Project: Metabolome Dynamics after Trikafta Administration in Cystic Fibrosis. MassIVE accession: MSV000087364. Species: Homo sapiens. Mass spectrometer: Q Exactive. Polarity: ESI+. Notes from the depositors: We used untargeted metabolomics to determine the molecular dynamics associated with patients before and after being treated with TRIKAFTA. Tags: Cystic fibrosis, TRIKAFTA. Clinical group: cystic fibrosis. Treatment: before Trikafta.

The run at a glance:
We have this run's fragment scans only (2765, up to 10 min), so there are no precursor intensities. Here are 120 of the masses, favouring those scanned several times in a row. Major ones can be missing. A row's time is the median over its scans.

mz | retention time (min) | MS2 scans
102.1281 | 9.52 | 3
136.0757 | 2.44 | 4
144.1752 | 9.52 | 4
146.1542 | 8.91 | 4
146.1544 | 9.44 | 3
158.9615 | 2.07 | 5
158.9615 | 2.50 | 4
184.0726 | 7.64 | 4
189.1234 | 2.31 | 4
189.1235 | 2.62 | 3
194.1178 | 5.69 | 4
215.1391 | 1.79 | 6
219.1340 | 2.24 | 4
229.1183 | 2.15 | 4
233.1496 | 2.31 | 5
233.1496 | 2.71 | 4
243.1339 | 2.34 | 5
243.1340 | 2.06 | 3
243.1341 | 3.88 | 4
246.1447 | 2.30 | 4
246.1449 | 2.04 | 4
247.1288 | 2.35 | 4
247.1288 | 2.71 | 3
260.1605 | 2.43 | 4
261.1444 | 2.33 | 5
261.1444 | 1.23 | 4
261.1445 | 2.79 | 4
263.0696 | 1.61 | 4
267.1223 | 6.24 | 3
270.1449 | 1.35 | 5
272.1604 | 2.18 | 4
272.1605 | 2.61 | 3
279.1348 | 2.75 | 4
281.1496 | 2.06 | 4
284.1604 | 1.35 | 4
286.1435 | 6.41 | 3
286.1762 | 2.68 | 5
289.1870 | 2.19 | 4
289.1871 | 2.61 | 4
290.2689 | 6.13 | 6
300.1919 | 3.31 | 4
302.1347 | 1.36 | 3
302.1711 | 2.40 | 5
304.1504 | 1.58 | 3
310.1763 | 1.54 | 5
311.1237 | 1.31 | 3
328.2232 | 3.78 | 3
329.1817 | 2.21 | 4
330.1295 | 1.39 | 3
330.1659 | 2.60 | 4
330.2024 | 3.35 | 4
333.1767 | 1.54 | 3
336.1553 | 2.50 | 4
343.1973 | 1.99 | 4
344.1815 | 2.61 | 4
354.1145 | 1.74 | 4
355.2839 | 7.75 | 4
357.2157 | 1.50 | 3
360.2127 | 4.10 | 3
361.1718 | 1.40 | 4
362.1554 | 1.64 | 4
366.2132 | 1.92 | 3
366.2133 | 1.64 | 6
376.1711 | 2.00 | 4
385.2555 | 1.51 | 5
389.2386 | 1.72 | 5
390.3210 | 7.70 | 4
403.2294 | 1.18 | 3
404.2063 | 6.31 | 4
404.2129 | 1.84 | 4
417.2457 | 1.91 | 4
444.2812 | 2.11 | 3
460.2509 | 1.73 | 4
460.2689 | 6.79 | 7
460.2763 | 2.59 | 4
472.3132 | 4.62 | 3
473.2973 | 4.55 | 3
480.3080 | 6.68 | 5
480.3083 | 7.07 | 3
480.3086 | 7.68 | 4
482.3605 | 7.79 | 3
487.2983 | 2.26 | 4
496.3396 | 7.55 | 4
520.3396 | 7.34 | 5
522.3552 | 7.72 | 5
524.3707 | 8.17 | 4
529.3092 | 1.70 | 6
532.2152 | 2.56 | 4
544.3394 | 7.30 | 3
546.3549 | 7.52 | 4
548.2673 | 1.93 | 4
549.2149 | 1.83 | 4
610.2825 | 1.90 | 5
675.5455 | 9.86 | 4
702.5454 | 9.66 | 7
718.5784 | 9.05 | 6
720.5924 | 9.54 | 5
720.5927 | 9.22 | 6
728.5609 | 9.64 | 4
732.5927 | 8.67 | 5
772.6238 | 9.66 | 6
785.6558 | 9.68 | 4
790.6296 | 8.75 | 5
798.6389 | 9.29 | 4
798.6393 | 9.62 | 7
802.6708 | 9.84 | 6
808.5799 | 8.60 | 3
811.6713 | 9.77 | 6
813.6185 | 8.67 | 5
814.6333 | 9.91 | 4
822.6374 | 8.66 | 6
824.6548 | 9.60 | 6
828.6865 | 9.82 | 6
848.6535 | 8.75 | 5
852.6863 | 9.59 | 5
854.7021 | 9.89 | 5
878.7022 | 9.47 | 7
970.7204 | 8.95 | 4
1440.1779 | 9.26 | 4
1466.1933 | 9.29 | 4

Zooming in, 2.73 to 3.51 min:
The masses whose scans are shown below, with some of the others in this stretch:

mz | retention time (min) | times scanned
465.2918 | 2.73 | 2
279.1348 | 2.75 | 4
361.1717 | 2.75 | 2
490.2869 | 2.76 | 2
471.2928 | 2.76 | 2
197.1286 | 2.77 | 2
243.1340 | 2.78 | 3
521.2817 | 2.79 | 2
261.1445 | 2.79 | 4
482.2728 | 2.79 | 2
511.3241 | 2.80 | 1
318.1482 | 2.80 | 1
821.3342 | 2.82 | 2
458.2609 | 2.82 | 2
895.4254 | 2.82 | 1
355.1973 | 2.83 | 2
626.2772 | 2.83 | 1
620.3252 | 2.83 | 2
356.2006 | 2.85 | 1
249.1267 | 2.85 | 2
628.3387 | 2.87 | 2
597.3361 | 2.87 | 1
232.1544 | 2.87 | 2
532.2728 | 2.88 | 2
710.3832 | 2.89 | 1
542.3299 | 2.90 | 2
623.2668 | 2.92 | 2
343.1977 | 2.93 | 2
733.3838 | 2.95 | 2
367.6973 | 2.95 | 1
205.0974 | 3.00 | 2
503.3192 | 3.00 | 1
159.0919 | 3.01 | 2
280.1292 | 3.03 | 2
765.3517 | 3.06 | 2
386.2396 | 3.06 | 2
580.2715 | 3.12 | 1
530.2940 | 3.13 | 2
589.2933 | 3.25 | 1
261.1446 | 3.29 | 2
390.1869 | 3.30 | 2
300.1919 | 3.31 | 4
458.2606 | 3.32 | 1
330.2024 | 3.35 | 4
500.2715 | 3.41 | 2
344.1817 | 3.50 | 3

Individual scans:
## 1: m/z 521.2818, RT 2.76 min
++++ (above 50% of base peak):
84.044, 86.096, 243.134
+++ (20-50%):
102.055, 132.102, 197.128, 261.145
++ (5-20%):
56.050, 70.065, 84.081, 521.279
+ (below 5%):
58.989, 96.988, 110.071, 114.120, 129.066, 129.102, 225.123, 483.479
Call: The ion is C22H41N4O10+. Estimated probability 0.99. Class: Carboxylic acids and derivatives.
Peak formulas, by exact mass: m/z 56.050 C3H6N+; m/z 70.065 C4H8N+; m/z 84.044 C4H6NO+; m/z 84.081 C5H10N+; m/z 86.096 C5H12N+; m/z 102.055 C4H8NO2+; m/z 110.071 C5H8N3+; m/z 132.102 C6H14NO2+; m/z 197.128 C10H17N2O2+; m/z 243.134 C11H19N2O4+; m/z 261.145 C11H21N2O5+; m/z 521.279 C22H41N4O10+ precursor

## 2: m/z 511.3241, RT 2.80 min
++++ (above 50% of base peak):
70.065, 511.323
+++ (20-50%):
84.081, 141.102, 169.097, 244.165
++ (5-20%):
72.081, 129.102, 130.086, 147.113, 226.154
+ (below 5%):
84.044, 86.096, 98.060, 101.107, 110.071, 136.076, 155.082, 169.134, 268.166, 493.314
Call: The ion is C24H43N6O6+. Estimated probability 1.00.
Peak formulas, by exact mass: m/z 70.065 C4H8N+; m/z 72.081 C4H10N+; m/z 84.081 C5H10N+; m/z 110.071 C5H8N3+; m/z 129.102 C6H13N2O+; m/z 130.086 C6H12NO2+; m/z 141.102 C7H13N2O+; m/z 147.113 C6H15N2O2+; m/z 169.097 C8H13N2O2+; m/z 226.154 C11H20N3O2+; m/z 244.165 C11H22N3O3+; m/z 511.323 C24H43N6O6+ precursor

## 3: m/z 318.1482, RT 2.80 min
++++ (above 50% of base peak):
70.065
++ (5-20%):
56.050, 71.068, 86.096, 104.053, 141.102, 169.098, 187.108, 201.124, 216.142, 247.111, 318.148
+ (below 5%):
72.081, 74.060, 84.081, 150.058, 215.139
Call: Likely formula C13H23N3O4S ([M+H]+, ion C13H24N3O4S+). Estimated probability 1.00.
Chance of each structure for C13H23N3O4S [M+H]+: Ala-Pro-Met, CSCCC(NC(=O)C1CCCN1C(=O)C(C)N)C(=O)O: 0.45; none of these: 0.55
Peak formulas, by exact mass: m/z 56.050 C3H6N+; m/z 70.065 C4H8N+; m/z 72.081 C4H10N+; m/z 86.096 C5H12N+; m/z 104.053 C4H10NS+; m/z 141.102 C7H13N2O+ loss of C6H11NO3S; m/z 169.098 C8H13N2O2+ loss of C5H11NO2S; m/z 187.108 C8H15N2O3+ loss of C5H9NOS; m/z 201.124 C9H17N2O3+ loss of C4H7NOS; m/z 216.142 C11H22NOS+ loss of C2H2N2O3; m/z 247.111 C10H19N2O3S+ loss of C3H5NO; m/z 318.148 C13H24N3O4S+ precursor

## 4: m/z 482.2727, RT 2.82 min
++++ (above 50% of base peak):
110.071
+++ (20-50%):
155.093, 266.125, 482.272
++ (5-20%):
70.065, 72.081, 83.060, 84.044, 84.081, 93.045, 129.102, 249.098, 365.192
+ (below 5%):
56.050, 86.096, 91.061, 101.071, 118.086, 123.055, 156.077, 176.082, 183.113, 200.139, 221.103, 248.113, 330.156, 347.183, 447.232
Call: Likely formula C21H35N7O6 ([M+H]+, ion C21H36N7O6+). Estimated probability 0.99.
Chance of each structure for C21H35N7O6 [M+H]+: CC(C)C(NC(=O)C(NC(=O)C(CCC(N)=O)NC(=O)C(N)Cc1cnc[nH]1)C(C)C)C(=O)O (in silico): 0.22; none of these: 0.78
Peak formulas, by exact mass: m/z 70.065 C4H8N+; m/z 72.081 C4H10N+; m/z 83.060 C4H7N2+; m/z 84.044 C4H6NO+; m/z 84.081 C5H10N+; m/z 93.045 C5H5N2+; m/z 110.071 C5H8N3+; m/z 118.086 C5H12NO2+; m/z 129.102 C6H13N2O+; m/z 155.093 C6H11N4O+; m/z 183.113 C9H15N2O2+; m/z 249.098 C11H13N4O3+; m/z 266.125 C11H16N5O3+; m/z 365.192 C16H25N6O4+ loss of C5H11NO2; m/z 482.272 C21H36N7O6+ precursor

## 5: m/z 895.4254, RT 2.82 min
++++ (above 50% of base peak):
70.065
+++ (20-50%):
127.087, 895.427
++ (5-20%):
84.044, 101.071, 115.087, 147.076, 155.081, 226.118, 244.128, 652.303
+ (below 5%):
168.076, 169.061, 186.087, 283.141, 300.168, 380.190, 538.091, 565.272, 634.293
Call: Best ion formula, uncertain: C37H59N12O14+. Estimated probability 0.62.
Peak formulas, by exact mass: m/z 70.065 C4H8N+; m/z 84.044 C4H6NO+; m/z 101.071 C4H9N2O+; m/z 115.087 C5H11N2O+; m/z 127.087 C6H11N2O+; m/z 147.076 C5H11N2O3+; m/z 155.081 C7H11N2O2+; m/z 226.118 C10H16N3O3+; m/z 244.128 C10H18N3O4+; m/z 895.427 C37H59N12O14+ precursor

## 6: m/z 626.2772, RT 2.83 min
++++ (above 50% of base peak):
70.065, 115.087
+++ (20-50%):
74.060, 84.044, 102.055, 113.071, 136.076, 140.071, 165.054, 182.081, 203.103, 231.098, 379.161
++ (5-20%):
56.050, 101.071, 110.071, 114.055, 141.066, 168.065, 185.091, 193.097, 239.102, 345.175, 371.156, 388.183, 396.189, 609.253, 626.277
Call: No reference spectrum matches. Formula candidates: C25H44N3O15+, score 0.66; C26H48N3O10S2+, score 0.14. If right, neutral C25H43N3O15, [M+H]+. If C25H44N3O15+: peaks explained: 379.161 C16H27O10+, 371.156 C14H27O11+, 345.175 C13H29O10+, 239.102 C11H15N2O4+, 231.098 C9H15N2O5+, 203.103 C8H15N2O4+, 193.097 C10H13N2O2+, 185.091 C8H13N2O3+, 182.081 C9H12NO3+, 168.065 C8H10NO3+, 165.054 C9H9O3+, 141.066 C6H9N2O2+, 140.071 C7H10NO2+, 136.076 C8H10NO+, 115.087 C5H11N2O+, 114.055 C5H8NO2+, 113.071 C5H9N2O+, 110.071 C5H8N3+, 102.055 C4H8NO2+, 101.071 C4H9N2O+, 84.044 C4H6NO+, 74.060 C3H8NO+, 70.065 C4H8N+, 56.050 C3H6N+.

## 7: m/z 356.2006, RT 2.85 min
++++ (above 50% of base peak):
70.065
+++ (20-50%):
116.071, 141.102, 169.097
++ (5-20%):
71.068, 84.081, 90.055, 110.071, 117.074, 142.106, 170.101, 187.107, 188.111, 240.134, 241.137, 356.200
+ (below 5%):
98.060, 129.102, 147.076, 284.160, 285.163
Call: Likely CC(N)C(=O)N1CCCC1C(=O)NC(C)C(=O)N1CCCC1C(=O)O or a close isomer (C16H26N4O5, [M+H]+). The selected precursor is its M+1 isotope peak. Estimated probability 0.71.

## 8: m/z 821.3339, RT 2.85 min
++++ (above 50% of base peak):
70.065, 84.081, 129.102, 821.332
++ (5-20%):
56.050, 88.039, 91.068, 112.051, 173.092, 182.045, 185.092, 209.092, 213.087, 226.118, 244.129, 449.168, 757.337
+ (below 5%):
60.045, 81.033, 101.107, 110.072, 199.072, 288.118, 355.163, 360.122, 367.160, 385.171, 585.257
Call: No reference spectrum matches. Formula: undetermined. Small ions: 173.092 C7H13N2O3+, 129.102 C6H13N2O+, 112.051 C4H6N3O+, 88.039 C3H6NO2+, 84.081 C5H10N+, 70.065 C4H8N+, 56.050 C3H6N+.

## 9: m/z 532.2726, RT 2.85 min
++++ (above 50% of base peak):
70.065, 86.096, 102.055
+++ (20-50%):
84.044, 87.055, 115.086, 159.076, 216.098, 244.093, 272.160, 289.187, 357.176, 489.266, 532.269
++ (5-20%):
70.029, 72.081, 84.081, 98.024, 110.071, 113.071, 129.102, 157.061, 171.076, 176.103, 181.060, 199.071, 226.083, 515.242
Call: Likely formula C21H37N7O9 ([M+H]+, ion C21H38N7O9+). Estimated probability 0.99.
Peak formulas, by exact mass: m/z 70.029 C3H4NO+; m/z 70.065 C4H8N+; m/z 72.081 C4H10N+; m/z 84.044 C4H6NO+; m/z 84.081 C5H10N+; m/z 86.096 C5H12N+; m/z 87.055 C3H7N2O+; m/z 98.024 C4H4NO2+; m/z 102.055 C4H8NO2+; m/z 110.071 C5H8N3+; m/z 113.071 C5H9N2O+; m/z 115.086 C5H11N2O+; m/z 129.102 C6H13N2O+; m/z 157.061 C6H9N2O3+; m/z 159.076 C6H11N2O3+; m/z 171.076 C7H11N2O3+; m/z 176.103 C6H14N3O3+; m/z 181.060 C8H9N2O3+; m/z 199.071 C8H11N2O4+; m/z 216.098 C8H14N3O4+; m/z 244.093 C9H14N3O5+; m/z 272.160 C12H22N3O4+; m/z 289.187 C12H25N4O4+; m/z 357.176 C15H25N4O6+ loss of C6H13N3O3; m/z 489.266 C20H37N6O8+ loss of HNCO; m/z 532.269 C21H38N7O9+ precursor

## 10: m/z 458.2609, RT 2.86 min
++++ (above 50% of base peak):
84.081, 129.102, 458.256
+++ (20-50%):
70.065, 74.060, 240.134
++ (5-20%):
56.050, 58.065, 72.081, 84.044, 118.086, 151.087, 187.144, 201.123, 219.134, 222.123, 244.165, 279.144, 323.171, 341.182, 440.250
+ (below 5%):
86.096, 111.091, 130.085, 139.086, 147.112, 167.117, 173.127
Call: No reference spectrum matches. Formula candidates: C20H36N5O7+, score 0.60. If right, neutral C20H35N5O7, [M+H]+. If C20H36N5O7+: peaks explained: 440.250 C20H34N5O6+, 341.182 C15H25N4O5+, 323.171 C15H23N4O4+, 244.165 C11H22N3O3+, 240.134 C11H18N3O3+, 222.123 C11H16N3O2+, 219.134 C9H19N2O4+, 201.123 C9H17N2O3+, 187.144 C9H19N2O2+, 151.087 C8H11N2O+, 139.086 C7H11N2O+, 129.102 C6H13N2O+, 118.086 C5H12NO2+, 86.096 C5H12N+, 84.081 C5H10N+, 84.044 C4H6NO+, 74.060 C3H8NO+, 72.081 C4H10N+, 70.065 C4H8N+, 58.065 C3H8N+, 56.050 C3H6N+.

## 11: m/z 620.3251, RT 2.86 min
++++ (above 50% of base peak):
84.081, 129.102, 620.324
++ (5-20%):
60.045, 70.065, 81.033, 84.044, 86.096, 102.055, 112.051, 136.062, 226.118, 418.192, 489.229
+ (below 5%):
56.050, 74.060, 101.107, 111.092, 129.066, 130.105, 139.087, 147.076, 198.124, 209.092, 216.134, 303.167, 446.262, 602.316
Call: Likely formula C25H45N7O11 ([M+H]+, ion C25H46N7O11+). Estimated probability 0.97.
Peak formulas, by exact mass: m/z 60.045 C2H6NO+; m/z 70.065 C4H8N+; m/z 81.033 C5H5O+; m/z 84.044 C4H6NO+; m/z 84.081 C5H10N+; m/z 86.096 C5H12N+; m/z 102.055 C4H8NO2+; m/z 112.051 C4H6N3O+; m/z 129.066 C5H9N2O2+; m/z 129.102 C6H13N2O+; m/z 136.062 C5H6N5+; m/z 139.087 C7H11N2O+; m/z 147.076 C5H11N2O3+; m/z 216.134 C9H18N3O3+; m/z 226.118 C10H16N3O3+; m/z 303.167 C12H23N4O5+; m/z 418.192 C16H28N5O8+; m/z 489.229 C19H33N6O9+ loss of C6H13NO2; m/z 602.316 C25H44N7O10+ loss of H2O; m/z 620.324 C25H46N7O11+ precursor

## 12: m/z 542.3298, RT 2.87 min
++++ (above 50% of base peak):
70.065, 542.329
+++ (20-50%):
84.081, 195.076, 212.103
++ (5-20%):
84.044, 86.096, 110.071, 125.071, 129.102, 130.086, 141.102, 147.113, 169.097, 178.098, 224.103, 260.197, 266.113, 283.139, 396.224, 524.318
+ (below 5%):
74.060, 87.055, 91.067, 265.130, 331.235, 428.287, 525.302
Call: Likely formula C24H43N7O7 ([M+H]+, ion C24H44N7O7+). Estimated probability 0.99.
Peak formulas, by exact mass: m/z 70.065 C4H8N+; m/z 74.060 C3H8NO+; m/z 84.044 C4H6NO+; m/z 84.081 C5H10N+; m/z 86.096 C5H12N+; m/z 87.055 C3H7N2O+; m/z 110.071 C5H8N3+; m/z 125.071 C6H9N2O+; m/z 129.102 C6H13N2O+; m/z 130.086 C6H12NO2+; m/z 141.102 C7H13N2O+; m/z 147.113 C6H15N2O2+; m/z 169.097 C8H13N2O2+; m/z 178.098 C9H12N3O+; m/z 195.076 C9H11N2O3+; m/z 212.103 C9H14N3O3+; m/z 224.103 C10H14N3O3+; m/z 260.197 C12H26N3O3+; m/z 265.130 C12H17N4O3+; m/z 266.113 C12H16N3O4+; m/z 283.139 C12H19N4O4+; m/z 331.235 C15H31N4O4+; m/z 396.224 C18H30N5O5+ loss of C6H14N2O2; m/z 428.287 C20H38N5O5+ loss of C4H6N2O2; m/z 524.318 C24H42N7O6+ loss of H2O; m/z 525.302 C24H41N6O7+ loss of NH3; m/z 542.329 C24H44N7O7+ precursor

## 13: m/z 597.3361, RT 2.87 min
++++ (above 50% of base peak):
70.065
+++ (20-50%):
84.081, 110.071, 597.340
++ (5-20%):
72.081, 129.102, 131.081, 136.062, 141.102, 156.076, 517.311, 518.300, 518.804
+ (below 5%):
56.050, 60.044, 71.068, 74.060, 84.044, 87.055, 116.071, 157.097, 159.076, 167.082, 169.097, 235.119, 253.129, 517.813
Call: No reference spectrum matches. Formula: undetermined. Small ions: 156.076 C6H10N3O2+, 141.102 C7H13N2O+, 136.062 C5H6N5+, 131.081 C5H11N2O2+, 129.102 C6H13N2O+, 110.071 C5H8N3+, 84.081 C5H10N+, 72.081 C4H10N+, 70.065 C4H8N+.

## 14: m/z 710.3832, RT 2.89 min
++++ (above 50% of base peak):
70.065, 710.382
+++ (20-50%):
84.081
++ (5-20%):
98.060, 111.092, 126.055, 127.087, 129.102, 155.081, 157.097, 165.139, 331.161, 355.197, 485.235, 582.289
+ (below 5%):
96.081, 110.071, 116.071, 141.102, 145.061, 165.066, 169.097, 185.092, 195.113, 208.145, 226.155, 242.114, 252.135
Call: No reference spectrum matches. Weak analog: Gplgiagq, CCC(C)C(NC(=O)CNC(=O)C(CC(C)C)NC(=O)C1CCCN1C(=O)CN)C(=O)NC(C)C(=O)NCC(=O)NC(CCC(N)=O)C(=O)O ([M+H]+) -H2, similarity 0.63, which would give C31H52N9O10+. Formula: undetermined. Small ions: 165.139 C10H17N2+, 157.097 C7H13N2O2+, 155.081 C7H11N2O2+, 129.102 C6H13N2O+, 127.087 C6H11N2O+, 126.055 C6H8NO2+, 111.092 C6H11N2+, 98.060 C5H8NO+, 84.081 C5H10N+, 70.065 C4H8N+.

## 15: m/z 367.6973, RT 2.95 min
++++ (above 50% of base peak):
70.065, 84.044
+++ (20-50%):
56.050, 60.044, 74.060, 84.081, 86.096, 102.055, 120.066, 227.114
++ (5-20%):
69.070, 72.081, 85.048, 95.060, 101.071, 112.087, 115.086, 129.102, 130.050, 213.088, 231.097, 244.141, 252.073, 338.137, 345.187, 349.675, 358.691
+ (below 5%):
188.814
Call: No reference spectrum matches. Formula: undetermined. Small ions: 130.050 C5H8NO3+, 129.102 C6H13N2O+, 120.066 C4H10NO3+, 115.086 C5H11N2O+, 102.055 C4H8NO2+, 101.071 C4H9N2O+, 95.060 C5H7N2+, 86.096 C5H12N+, 84.081 C5H10N+, 84.044 C4H6NO+, 74.060 C3H8NO+, 72.081 C4H10N+, 70.065 C4H8N+, 69.070 C5H9+, 60.044 C2H6NO+, 56.050 C3H6N+.

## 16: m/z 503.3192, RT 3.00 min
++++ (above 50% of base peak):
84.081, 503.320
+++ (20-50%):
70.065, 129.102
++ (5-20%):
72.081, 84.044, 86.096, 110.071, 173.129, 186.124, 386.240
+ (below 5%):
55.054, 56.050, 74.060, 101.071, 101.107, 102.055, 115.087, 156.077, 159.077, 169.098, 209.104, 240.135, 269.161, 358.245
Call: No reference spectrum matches. Formula candidates: C22H43N6O7+, score 0.44. Small ions: 173.129 C8H17N2O2+, 129.102 C6H13N2O+, 110.071 C5H8N3+, 86.096 C5H12N+, 84.081 C5H10N+, 84.044 C4H6NO+, 72.081 C4H10N+, 70.065 C4H8N+.

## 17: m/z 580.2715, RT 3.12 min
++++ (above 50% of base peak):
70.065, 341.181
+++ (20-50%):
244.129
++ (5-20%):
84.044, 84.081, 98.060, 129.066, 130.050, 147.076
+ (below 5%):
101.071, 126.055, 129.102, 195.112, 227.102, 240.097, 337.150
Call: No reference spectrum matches. Formula candidates: C24H42N3O13+, score 0.21. Small ions: 147.076 C5H11N2O3+, 130.050 C5H8NO3+, 129.066 C5H9N2O2+, 98.060 C5H8NO+, 84.081 C5H10N+, 84.044 C4H6NO+, 70.065 C4H8N+.

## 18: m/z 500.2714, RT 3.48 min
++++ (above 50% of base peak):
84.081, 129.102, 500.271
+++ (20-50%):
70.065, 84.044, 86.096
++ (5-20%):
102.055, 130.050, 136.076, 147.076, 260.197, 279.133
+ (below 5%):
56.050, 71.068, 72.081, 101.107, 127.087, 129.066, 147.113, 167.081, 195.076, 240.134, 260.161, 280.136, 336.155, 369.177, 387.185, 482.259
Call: Best ion formula, uncertain: C22H38N5O8+. Estimated probability 0.79.
Peak formulas, by exact mass: m/z 56.050 C3H6N+; m/z 70.065 C4H8N+; m/z 72.081 C4H10N+; m/z 84.044 C4H6NO+; m/z 84.081 C5H10N+; m/z 86.096 C5H12N+; m/z 102.055 C4H8NO2+; m/z 129.102 C6H13N2O+; m/z 130.050 C5H8NO3+; m/z 136.076 C8H10NO+; m/z 147.076 C5H11N2O3+; m/z 240.134 C11H18N3O3+; m/z 260.197 C12H26N3O3+; m/z 279.133 C14H19N2O4+; m/z 500.271 C22H38N5O8+ precursor

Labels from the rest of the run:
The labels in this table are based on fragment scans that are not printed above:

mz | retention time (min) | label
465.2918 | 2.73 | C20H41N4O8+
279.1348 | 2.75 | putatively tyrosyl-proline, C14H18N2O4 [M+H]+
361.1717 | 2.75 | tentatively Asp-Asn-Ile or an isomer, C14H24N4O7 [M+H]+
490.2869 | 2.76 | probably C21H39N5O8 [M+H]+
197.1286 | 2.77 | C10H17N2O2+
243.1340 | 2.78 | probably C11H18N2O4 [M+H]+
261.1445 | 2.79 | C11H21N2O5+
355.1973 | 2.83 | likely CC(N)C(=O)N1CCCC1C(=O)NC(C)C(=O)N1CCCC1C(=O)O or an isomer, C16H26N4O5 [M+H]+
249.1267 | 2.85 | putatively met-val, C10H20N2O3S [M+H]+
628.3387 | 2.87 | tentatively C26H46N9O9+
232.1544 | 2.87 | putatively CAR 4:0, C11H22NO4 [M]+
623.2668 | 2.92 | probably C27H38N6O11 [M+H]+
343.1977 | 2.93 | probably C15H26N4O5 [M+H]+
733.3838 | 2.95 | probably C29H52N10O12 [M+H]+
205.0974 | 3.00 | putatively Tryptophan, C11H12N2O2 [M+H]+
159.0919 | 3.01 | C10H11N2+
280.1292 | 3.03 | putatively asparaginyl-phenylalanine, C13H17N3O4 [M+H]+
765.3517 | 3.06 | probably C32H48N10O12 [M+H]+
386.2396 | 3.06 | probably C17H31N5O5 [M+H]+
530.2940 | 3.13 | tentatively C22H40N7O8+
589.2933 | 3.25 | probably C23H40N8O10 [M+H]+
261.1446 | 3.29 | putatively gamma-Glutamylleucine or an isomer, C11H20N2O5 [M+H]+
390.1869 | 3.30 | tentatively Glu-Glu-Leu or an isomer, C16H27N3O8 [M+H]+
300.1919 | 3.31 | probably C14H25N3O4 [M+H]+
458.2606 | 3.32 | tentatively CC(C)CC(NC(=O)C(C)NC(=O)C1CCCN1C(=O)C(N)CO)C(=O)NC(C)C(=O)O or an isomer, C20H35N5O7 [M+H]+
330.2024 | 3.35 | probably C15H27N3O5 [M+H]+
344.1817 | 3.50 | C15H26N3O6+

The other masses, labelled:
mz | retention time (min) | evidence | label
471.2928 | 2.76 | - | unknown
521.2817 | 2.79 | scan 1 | C22H41N4O10+
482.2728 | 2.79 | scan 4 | probably C21H35N7O6 [M+H]+
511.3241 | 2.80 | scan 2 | C24H43N6O6+
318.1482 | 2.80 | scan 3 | probably C13H23N3O4S [M+H]+
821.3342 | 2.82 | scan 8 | unknown
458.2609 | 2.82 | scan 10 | unknown
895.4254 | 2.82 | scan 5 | tentatively C37H59N12O14+
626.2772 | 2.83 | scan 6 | unknown
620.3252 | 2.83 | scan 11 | probably C25H45N7O11 [M+H]+
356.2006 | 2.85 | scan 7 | perhaps an isotope peak of C16H27N4O5+
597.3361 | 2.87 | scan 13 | unknown
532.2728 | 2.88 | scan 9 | probably C21H37N7O9 [M+H]+
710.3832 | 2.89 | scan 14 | unknown
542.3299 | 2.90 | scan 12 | probably C24H43N7O7 [M+H]+
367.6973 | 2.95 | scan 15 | unknown
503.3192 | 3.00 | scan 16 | unknown
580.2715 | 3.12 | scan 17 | unknown
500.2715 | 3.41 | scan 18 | tentatively C22H38N5O8+